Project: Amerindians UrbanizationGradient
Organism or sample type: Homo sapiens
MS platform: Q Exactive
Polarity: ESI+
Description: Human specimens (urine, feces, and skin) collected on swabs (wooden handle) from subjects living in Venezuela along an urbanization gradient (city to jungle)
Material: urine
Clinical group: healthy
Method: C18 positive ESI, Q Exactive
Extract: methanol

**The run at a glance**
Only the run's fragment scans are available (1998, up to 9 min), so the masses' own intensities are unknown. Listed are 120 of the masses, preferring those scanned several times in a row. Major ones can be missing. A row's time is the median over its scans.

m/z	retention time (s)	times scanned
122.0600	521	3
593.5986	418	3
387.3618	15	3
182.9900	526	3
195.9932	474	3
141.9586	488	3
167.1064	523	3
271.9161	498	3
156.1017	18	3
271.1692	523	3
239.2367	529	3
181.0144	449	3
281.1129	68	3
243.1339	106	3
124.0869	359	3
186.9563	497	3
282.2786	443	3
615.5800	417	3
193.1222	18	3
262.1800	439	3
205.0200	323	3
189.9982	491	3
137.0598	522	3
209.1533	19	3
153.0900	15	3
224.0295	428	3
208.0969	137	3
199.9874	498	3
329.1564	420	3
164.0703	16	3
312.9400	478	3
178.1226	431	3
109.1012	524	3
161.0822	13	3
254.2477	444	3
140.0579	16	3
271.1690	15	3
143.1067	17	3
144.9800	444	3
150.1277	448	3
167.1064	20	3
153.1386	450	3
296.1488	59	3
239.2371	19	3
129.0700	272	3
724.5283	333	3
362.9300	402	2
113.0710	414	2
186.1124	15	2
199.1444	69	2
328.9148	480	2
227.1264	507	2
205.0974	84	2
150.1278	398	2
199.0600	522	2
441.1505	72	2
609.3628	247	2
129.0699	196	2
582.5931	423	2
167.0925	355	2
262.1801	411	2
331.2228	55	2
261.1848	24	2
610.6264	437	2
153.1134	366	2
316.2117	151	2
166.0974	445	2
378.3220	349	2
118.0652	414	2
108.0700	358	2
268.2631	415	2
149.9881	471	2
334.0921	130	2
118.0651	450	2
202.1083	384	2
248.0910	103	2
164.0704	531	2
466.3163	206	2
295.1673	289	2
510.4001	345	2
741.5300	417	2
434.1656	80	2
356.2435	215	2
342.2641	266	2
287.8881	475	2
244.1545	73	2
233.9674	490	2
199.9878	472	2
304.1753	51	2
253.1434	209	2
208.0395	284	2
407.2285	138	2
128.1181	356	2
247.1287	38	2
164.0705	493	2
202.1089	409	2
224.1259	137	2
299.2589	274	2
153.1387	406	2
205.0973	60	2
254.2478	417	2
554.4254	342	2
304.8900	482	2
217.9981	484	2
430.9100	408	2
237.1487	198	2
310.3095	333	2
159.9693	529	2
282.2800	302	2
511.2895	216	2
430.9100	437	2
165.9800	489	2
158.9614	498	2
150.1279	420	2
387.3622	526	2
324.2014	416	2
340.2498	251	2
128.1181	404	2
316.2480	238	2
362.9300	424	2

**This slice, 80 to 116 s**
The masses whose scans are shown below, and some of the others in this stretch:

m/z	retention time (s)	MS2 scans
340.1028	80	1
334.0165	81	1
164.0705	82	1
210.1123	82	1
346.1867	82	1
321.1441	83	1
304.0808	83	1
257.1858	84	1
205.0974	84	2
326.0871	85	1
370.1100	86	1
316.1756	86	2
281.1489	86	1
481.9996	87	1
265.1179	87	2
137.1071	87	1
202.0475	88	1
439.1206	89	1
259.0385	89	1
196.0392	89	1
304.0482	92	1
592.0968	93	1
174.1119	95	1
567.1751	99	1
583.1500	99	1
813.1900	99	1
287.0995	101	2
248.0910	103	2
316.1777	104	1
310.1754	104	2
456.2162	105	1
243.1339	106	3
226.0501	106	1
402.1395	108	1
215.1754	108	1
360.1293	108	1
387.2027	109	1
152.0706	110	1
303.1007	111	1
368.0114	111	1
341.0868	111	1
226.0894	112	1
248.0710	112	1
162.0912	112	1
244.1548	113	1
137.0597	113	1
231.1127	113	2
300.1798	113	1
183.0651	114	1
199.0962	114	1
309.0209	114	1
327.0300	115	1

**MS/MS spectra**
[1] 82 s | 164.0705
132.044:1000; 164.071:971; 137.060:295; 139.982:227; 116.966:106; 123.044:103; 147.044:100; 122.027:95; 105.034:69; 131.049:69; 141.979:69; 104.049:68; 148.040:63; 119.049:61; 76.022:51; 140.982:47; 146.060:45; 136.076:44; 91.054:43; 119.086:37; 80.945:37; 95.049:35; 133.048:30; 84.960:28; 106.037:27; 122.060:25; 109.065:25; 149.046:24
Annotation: The ion is C9H10NO2+.
Annotated peaks:
- m/z 91.054 C7H7+ (loss of C2H3NO2)
- m/z 104.049 C7H6N+ (loss of C2H4O2)
- m/z 105.034 C7H5O+ (loss of C2H5NO)
- m/z 119.049 C8H7O+ (loss of CH3NO)
- m/z 123.044 C7H7O2+ (loss of C2H3N)
- m/z 132.044 C8H6NO+ (loss of CH4O)
- m/z 136.076 C8H10NO+ (loss of CO)
- m/z 137.060 C8H9O2+ (loss of HCN)
- m/z 146.060 C9H8NO+ (loss of H2O)
- m/z 147.044 C9H7O2+ (loss of NH3)
- m/z 148.040 C8H6NO2+ (loss of CH4)
- m/z 164.071 C9H10NO2+ (precursor)

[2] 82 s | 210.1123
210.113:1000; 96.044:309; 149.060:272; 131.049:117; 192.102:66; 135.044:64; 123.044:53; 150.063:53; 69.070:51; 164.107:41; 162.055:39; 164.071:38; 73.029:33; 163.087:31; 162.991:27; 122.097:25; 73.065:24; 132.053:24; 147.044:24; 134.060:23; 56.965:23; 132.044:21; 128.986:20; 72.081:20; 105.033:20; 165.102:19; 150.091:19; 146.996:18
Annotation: The ion is C11H16NO3+.
Annotated peaks:
- m/z 69.070 C5H9+
- m/z 72.081 C4H10N+
- m/z 73.029 C3H5O2+
- m/z 73.065 C4H9O+
- m/z 96.044 C5H6NO+
- m/z 105.033 C7H5O+
- m/z 122.097 C8H12N+ (loss of C3H4O3)
- m/z 123.044 C7H7O2+ (loss of C4H9NO)
- m/z 131.049 C9H7O+
- m/z 132.044 C8H6NO+
- m/z 134.060 C8H8NO+ (loss of C3H8O2)
- m/z 135.044 C8H7O2+ (loss of C3H9NO)
- m/z 147.044 C9H7O2+
- m/z 149.060 C9H9O2+ (loss of C2H7NO)
- m/z 150.091 C9H12NO+ (loss of C2H4O2)
- m/z 162.055 C9H8NO2+
- m/z 164.071 C9H10NO2+ (loss of C2H6O)
- m/z 164.107 C10H14NO+ (loss of CH2O2)
- m/z 192.102 C11H14NO2+ (loss of H2O)
- m/z 210.113 C11H16NO3+ (precursor)

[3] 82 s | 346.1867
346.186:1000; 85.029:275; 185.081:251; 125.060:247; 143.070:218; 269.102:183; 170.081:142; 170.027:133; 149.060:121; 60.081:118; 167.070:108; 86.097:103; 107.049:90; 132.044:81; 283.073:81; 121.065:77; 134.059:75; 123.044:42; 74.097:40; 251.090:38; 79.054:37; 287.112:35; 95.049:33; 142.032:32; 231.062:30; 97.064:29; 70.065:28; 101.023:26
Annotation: Likely formula C16H27NO7 ([M+H]+, ion C16H28NO7+). Likely class: Fatty Acyls.
Annotated peaks:
- m/z 60.081 C3H10N+
- m/z 70.065 C4H8N+
- m/z 74.097 C4H12N+
- m/z 79.054 C6H7+
- m/z 85.029 C4H5O2+
- m/z 86.097 C5H12N+
- m/z 95.049 C6H7O+
- m/z 97.064 C6H9O+
- m/z 101.023 C4H5O3+
- m/z 107.049 C7H7O+
- m/z 121.065 C8H9O+
- m/z 123.044 C7H7O2+
- m/z 125.060 C7H9O2+
- m/z 132.044 C8H6NO+
- m/z 134.059 C8H8NO+
- m/z 143.070 C7H11O3+
- m/z 149.060 C9H9O2+
- m/z 167.070 C9H11O3+
- m/z 170.081 C8H12NO3+
- m/z 185.081 C9H13O4+
- m/z 269.102 C13H17O6+
- m/z 287.112 C13H19O7+ (loss of C3H9N)
- m/z 346.186 C16H28NO7+ (precursor)

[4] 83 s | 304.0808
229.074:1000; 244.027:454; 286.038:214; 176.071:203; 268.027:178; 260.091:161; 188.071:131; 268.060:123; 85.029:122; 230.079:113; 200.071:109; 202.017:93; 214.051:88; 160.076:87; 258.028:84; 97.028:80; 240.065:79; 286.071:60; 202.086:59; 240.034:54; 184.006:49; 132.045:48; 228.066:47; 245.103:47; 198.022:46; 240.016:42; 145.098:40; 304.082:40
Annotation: Precursor loses 2 H2O to 268.060, CO2 to 260.091. Small ions: 97.028 C5H5O2+, 85.029 C4H5O2+.

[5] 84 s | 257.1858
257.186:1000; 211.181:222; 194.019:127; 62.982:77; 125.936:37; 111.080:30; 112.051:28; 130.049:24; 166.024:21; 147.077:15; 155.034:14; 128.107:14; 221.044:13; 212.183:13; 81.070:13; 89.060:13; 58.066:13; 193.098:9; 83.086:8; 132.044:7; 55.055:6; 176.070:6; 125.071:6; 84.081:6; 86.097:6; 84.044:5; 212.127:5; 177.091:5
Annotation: Ion formula probably C13H25N2O3+. Likely class: Carboxylic acids and derivatives.
Annotated peaks:
- m/z 58.066 C3H8N+
- m/z 81.070 C6H9+
- m/z 111.080 C7H11O+
- m/z 128.107 C7H14NO+
- m/z 130.049 C5H8NO3+
- m/z 147.077 C5H11N2O3+
- m/z 211.181 C12H23N2O+ (loss of CH2O2)
- m/z 257.186 C13H25N2O3+ (precursor)

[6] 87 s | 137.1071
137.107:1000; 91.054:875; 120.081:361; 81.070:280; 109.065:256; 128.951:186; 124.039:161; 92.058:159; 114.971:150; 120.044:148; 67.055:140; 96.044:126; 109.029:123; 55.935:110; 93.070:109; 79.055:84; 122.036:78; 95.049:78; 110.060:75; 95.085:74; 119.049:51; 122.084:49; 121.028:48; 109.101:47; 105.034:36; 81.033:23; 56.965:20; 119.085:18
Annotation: Likely formula C8H12N2 ([M+H]+, ion C8H13N2+).
Annotated peaks:
- m/z 67.055 C5H7+ (loss of C3H6N2)
- m/z 79.055 C6H7+ (loss of C2H6N2)
- m/z 81.070 C6H9+ (loss of C2H4N2)
- m/z 91.054 C7H7+ (loss of CH6N2)
- m/z 93.070 C7H9+ (loss of CH4N2)
- m/z 95.085 C7H11+ (loss of CH2N2)
- m/z 120.081 C8H10N+ (loss of NH3)
- m/z 137.107 C8H13N2+ (precursor)

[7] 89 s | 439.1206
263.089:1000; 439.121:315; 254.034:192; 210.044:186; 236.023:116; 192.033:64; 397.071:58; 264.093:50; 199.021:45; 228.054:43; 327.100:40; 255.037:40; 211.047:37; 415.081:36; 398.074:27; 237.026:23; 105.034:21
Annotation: Likely formula C18H24O11 ([M+Na]+, ion C18H24NaO11+). Another ion of the same compound would help confirm this.
Annotated peaks:
- m/z 199.021 C6H8NaO6+
- m/z 263.089 C12H16NaO5+
- m/z 439.121 C18H24NaO11+ (precursor)

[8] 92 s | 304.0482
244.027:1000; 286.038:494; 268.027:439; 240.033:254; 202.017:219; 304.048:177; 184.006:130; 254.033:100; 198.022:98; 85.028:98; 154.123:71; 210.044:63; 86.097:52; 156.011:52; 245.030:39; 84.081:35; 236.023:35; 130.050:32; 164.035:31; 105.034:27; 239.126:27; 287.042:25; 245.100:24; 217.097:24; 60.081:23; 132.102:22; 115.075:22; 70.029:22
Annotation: Ion formula probably C11H14NO7S+.
Annotated peaks:
- m/z 85.028 C4H5O2+
- m/z 156.011 C6H6NO2S+
- m/z 184.006 C7H6NO3S+
- m/z 198.022 C8H8NO3S+
- m/z 202.017 C7H8NO4S+
- m/z 240.033 C10H10NO4S+ (loss of CH2O2 + H2O)
- m/z 244.027 C9H10NO5S+ (loss of C2H4O2)
- m/z 254.033 C7H12NO7S+ (loss of C4H2)
- m/z 268.027 C11H10NO5S+ (loss of 2 H2O)
- m/z 286.038 C11H12NO6S+ (loss of H2O)
- m/z 304.048 C11H14NO7S+ (precursor)

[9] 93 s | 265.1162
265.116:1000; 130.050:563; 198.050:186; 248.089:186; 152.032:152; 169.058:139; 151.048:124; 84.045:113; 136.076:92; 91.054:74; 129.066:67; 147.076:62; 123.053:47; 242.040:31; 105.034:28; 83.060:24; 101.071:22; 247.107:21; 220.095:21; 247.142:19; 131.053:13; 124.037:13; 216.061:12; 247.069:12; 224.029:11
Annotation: Likely formula C11H18N2O4 ([M+Na]+, ion C11H18N2NaO4+).
Ranked candidates for C11H18N2O4 [M+Na]+:
- 5-amino-2-(hex-2-enoylamino)-5-oxopentanoic acid, CCCC=CC(=O)NC(CCC(N)=O)C(=O)O (in silico) 0.11
- other 0.89
Annotated peaks:
- m/z 83.060 C4H7N2+
- m/z 84.045 C4H6NO+
- m/z 91.054 C7H7+
- m/z 105.034 C7H5O+
- m/z 123.053 C4H8N2NaO+
- m/z 129.066 C5H9N2O2+
- m/z 130.050 C5H8NO3+
- m/z 136.076 C8H10NO+
- m/z 147.076 C5H11N2O3+
- m/z 151.048 C5H8N2NaO2+
- m/z 152.032 C5H7NNaO3+
- m/z 169.058 C5H10N2NaO3+ (loss of C6H8O)
- m/z 248.089 C11H15NNaO4+ (loss of NH3)
- m/z 265.116 C11H18N2NaO4+ (precursor)

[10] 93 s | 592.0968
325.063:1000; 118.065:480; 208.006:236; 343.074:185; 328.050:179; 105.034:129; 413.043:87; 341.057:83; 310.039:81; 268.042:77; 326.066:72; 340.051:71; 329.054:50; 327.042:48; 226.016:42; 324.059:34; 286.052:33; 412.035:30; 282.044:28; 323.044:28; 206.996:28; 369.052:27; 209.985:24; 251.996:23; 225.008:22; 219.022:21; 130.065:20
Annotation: Level 4: C22H26NO16S+.
Annotated peaks:
- m/z 105.034 C7H5O+
- m/z 118.065 C8H8N+
- m/z 208.006 C9H6NO3S+
- m/z 226.016 C9H8NO4S+
- m/z 268.042 C15H10NO2S+
- m/z 340.051 C10H14NO12+

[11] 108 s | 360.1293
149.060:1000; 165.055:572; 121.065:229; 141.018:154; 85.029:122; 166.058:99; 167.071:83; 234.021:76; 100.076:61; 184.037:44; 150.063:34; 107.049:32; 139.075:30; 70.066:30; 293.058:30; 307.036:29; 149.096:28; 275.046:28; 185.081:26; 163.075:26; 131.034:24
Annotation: Likely formula C15H18O9 ([M+NH4]+, ion C15H22NO9+).
Annotated peaks:
- m/z 85.029 C4H5O2+
- m/z 121.065 C8H9O+
- m/z 141.018 C6H5O4+
- m/z 149.060 C9H9O2+
- m/z 165.055 C9H9O3+
- m/z 167.071 C9H11O3+

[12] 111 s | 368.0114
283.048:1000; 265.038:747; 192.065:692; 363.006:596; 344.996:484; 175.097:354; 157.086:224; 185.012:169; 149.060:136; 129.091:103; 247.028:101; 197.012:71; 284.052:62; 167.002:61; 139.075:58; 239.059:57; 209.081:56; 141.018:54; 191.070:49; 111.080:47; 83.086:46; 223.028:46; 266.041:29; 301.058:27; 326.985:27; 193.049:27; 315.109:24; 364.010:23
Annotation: Small ions: 157.086 C8H13O3+, 129.091 C7H13O2+.

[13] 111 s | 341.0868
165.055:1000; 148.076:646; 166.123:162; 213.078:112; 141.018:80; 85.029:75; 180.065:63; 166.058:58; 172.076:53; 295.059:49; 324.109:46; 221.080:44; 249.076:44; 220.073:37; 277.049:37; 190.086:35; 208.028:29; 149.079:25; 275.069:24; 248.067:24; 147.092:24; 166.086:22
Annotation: Ion formula probably C15H17O9+.
Annotated peaks:
- m/z 85.029 C4H5O2+
- m/z 141.018 C6H5O4+
- m/z 165.055 C9H9O3+
- m/z 249.076 C13H13O5+ (loss of C2H4O4)

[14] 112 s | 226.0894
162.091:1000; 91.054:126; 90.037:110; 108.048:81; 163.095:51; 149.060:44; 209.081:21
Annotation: Likely formula C11H15NO2S ([M+H]+, ion C11H16NO2S+).
Ranked candidates for C11H15NO2S [M+H]+:
- CS(=O)CCNC(=O)Cc1ccccc1 (in silico) 0.20
- other 0.80
Annotated peaks:
- m/z 90.037 C3H8NS+
- m/z 91.054 C7H7+
- m/z 108.048 C3H10NOS+
- m/z 149.060 C9H9O2+ (loss of C2H7NS)
- m/z 162.091 C10H12NO+ (loss of CH4OS)

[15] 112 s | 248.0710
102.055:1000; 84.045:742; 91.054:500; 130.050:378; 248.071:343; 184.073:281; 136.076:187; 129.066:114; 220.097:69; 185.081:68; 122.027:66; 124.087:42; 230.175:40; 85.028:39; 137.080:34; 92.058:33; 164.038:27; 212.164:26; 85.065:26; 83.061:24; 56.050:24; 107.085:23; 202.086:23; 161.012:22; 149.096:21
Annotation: Appears at about the same time as scan 14, and the two masses fit one molecule, C11H15NO2S, as [M+H]+ there and [M+Na]+ here. The ion is then C11H15NNaO2S+.
Annotated peaks:
- m/z 84.045 C4H6NO+
- m/z 91.054 C7H7+
- m/z 102.055 C4H8NO2+
- m/z 122.027 C3H8NO2S+
- m/z 136.076 C8H10NO+
- m/z 248.071 C11H15NNaO2S+ (precursor)

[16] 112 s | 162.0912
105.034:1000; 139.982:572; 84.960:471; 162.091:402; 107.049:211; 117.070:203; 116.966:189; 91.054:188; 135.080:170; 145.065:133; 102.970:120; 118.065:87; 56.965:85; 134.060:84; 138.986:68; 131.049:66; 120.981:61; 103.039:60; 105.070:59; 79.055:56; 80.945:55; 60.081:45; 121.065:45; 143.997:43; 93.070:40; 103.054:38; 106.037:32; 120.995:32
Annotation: The ion is C10H12NO+. Possibly formed in the source.
Annotated peaks:
- m/z 79.055 C6H7+ (loss of C4H5NO)
- m/z 91.054 C7H7+ (loss of C3H5NO)
- m/z 105.034 C7H5O+ (loss of C3H7N)
- m/z 105.070 C8H9+ (loss of C2H3NO)
- m/z 107.049 C7H7O+ (loss of C3H5N)
- m/z 117.070 C9H9+ (loss of CH3NO)
- m/z 118.065 C8H8N+ (loss of C2H4O)
- m/z 121.065 C8H9O+ (loss of C2H3N)
- m/z 131.049 C9H7O+ (loss of CH5N)
- m/z 134.060 C8H8NO+ (loss of C2H4)
- m/z 135.080 C9H11O+ (loss of HCN)
- m/z 145.065 C10H9O+ (loss of NH3)
- m/z 162.091 C10H12NO+ (precursor)

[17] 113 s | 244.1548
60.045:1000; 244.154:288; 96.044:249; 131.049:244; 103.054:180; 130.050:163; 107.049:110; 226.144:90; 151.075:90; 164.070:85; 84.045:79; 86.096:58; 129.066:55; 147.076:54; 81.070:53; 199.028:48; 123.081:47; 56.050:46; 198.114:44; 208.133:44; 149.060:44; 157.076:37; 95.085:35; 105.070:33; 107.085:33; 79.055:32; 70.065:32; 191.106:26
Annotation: Ion formula probably C12H22NO4+.
Annotated peaks:
- m/z 56.050 C3H6N+
- m/z 60.045 C2H6NO+
- m/z 81.070 C6H9+
- m/z 84.045 C4H6NO+
- m/z 86.096 C5H12N+
- m/z 96.044 C5H6NO+
- m/z 103.054 C8H7+
- m/z 107.049 C7H7O+
- m/z 123.081 C8H11O+
- m/z 130.050 C5H8NO3+
- m/z 131.049 C9H7O+
- m/z 149.060 C9H9O2+
- m/z 151.075 C9H11O2+
- m/z 164.070 C9H10NO2+
- m/z 208.133 C12H18NO2+ (loss of 2 H2O)
- m/z 226.144 C12H20NO3+ (loss of H2O)
- m/z 244.154 C12H22NO4+ (precursor)

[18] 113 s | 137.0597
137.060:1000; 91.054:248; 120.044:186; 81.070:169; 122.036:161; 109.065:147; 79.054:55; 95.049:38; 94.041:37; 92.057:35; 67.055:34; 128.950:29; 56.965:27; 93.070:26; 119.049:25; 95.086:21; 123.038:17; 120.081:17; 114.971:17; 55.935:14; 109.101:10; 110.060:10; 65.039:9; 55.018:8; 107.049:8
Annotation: The ion is C8H9O2+. Possibly formed in the source.
Annotated peaks:
- m/z 67.055 C5H7+ (loss of C3H2O2)
- m/z 79.054 C6H7+ (loss of C2H2O2)
- m/z 81.070 C6H9+ (loss of C2O2)
- m/z 91.054 C7H7+ (loss of CH2O2)
- m/z 93.070 C7H9+ (loss of CO2)
- m/z 94.041 C6H6O+•
- m/z 95.049 C6H7O+ (loss of C2H2O)
- m/z 109.065 C7H9O+ (loss of CO)
- m/z 119.049 C8H7O+ (loss of H2O)
- m/z 122.036 C7H6O2+•
- m/z 137.060 C8H9O2+ (precursor)

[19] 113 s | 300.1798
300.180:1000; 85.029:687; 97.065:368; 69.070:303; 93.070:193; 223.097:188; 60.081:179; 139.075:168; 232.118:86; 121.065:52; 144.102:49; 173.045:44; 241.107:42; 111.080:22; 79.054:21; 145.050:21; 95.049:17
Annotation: CAR 8:2;O, C15H25NO5, [M+H]+; acylcarnitine by its class-specific fragments. Only the carbons, unsaturation and extra oxygens of the chain are known.
Annotated peaks:
- m/z 60.081 C3H10N+
- m/z 69.070 C5H9+
- m/z 85.029 C4H5O2+
- m/z 93.070 C7H9+
- m/z 97.065 C6H9O+
- m/z 121.065 C8H9O+
- m/z 139.075 C8H11O2+
- m/z 144.102 C7H14NO2+
- m/z 173.045 C7H9O5+
- m/z 223.097 C12H15O4+
- m/z 232.118 C10H18NO5+ (loss of C5H8)
- m/z 241.107 C12H17O5+ (loss of C3H9N)
- m/z 300.180 C15H26NO5+ (precursor)

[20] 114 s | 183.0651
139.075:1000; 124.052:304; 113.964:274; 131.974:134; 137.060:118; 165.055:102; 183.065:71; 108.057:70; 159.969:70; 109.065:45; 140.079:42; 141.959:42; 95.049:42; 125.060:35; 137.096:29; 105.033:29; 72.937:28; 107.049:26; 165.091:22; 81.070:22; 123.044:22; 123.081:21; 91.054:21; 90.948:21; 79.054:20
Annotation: The ion is C9H11O4+. Possibly formed in the source.
Annotated peaks:
- m/z 95.049 C6H7O+ (loss of C3H4O3)
- m/z 109.065 C7H9O+ (loss of C2H2O3)
- m/z 124.052 C7H8O2+•
- m/z 137.060 C8H9O2+ (loss of CH2O2)
- m/z 139.075 C8H11O2+ (loss of CO2)
- m/z 165.055 C9H9O3+ (loss of H2O)
- m/z 183.065 C9H11O4+ (precursor)

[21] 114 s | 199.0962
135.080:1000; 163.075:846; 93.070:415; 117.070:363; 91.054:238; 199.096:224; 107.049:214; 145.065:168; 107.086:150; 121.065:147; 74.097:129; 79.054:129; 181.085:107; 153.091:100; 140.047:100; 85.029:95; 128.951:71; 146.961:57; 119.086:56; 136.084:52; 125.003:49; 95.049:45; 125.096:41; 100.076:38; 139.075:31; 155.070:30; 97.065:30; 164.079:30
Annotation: The ion is C10H15O4+.
Annotated peaks:
- m/z 79.054 C6H7+
- m/z 85.029 C4H5O2+
- m/z 91.054 C7H7+
- m/z 93.070 C7H9+
- m/z 95.049 C6H7O+
- m/z 107.049 C7H7O+ (loss of C3H8O3)
- m/z 107.086 C8H11+ (loss of C2H4O4)
- m/z 117.070 C9H9+
- m/z 119.086 C9H11+ (loss of CH4O4)
- m/z 121.065 C8H9O+ (loss of C2H6O3)
- m/z 125.096 C8H13O+ (loss of C2H2O3)
- m/z 135.080 C9H11O+ (loss of CH2O2 + H2O)
- m/z 145.065 C10H9O+ (loss of 3 H2O)
- m/z 153.091 C9H13O2+ (loss of CH2O2)
- m/z 163.075 C10H11O2+ (loss of 2 H2O)
- m/z 181.085 C10H13O3+ (loss of H2O)
- m/z 199.096 C10H15O4+ (precursor)

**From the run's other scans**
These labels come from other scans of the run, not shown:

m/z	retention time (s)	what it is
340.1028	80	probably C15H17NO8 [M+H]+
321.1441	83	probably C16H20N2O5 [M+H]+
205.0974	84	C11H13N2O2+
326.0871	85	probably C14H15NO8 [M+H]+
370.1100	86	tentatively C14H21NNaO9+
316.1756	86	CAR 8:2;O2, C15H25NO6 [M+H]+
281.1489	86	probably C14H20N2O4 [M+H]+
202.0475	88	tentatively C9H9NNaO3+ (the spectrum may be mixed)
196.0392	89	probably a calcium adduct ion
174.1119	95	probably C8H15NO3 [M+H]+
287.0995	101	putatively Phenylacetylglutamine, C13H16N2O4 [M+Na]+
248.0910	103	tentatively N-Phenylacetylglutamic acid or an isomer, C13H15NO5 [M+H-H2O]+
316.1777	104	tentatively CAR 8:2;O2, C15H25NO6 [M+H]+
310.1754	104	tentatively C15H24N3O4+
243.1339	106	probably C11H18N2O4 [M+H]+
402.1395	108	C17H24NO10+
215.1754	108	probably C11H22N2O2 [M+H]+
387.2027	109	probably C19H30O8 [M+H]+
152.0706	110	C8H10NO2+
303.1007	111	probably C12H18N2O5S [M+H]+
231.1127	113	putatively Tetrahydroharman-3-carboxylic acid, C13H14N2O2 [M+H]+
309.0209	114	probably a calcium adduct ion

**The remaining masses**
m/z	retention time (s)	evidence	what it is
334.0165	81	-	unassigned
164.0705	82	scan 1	C9H10NO2+
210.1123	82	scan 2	C11H16NO3+
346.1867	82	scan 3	probably C16H27NO7 [M+H]+
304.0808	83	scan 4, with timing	probably [M+H-2H2O]+ of the molecule that gives 340.1028 (C15H17NO8)
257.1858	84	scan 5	tentatively C13H25N2O3+
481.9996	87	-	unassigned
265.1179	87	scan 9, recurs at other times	probably C11H18N2O4 [M+Na]+ (perhaps background, or a peak's tail)
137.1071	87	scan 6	probably C8H12N2 [M+H]+
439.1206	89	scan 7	probably C18H24O11 [M+Na]+
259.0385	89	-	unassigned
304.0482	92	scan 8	tentatively C11H14NO7S+
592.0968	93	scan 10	C22H26NO16S+
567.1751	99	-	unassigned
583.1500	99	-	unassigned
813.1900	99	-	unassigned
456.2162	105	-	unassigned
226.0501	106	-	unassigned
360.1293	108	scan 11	probably C15H18O9 [M+NH4]+
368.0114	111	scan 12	unassigned
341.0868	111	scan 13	tentatively C15H17O9+
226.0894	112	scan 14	probably C11H15NO2S [M+H]+
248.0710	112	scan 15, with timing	probably [M+Na]+ of the molecule that gives 226.0894 (C11H15NO2S)
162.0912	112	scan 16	C10H12NO+
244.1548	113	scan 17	tentatively C12H22NO4+
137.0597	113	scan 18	C8H9O2+
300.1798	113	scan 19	CAR 8:2;O, C15H25NO5 [M+H]+
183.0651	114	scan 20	C9H11O4+
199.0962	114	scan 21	C10H15O4+
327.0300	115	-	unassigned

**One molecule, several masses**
- At 80 s, 2 masses probably come from one molecule, C15H17NO8: 340.1028 [M+H]+ and 304.0808 [M+H-2H2O]+.
- At 112 s, 2 masses probably come from one molecule, C11H15NO2S: 226.0894 [M+H]+ and 248.0710 [M+Na]+.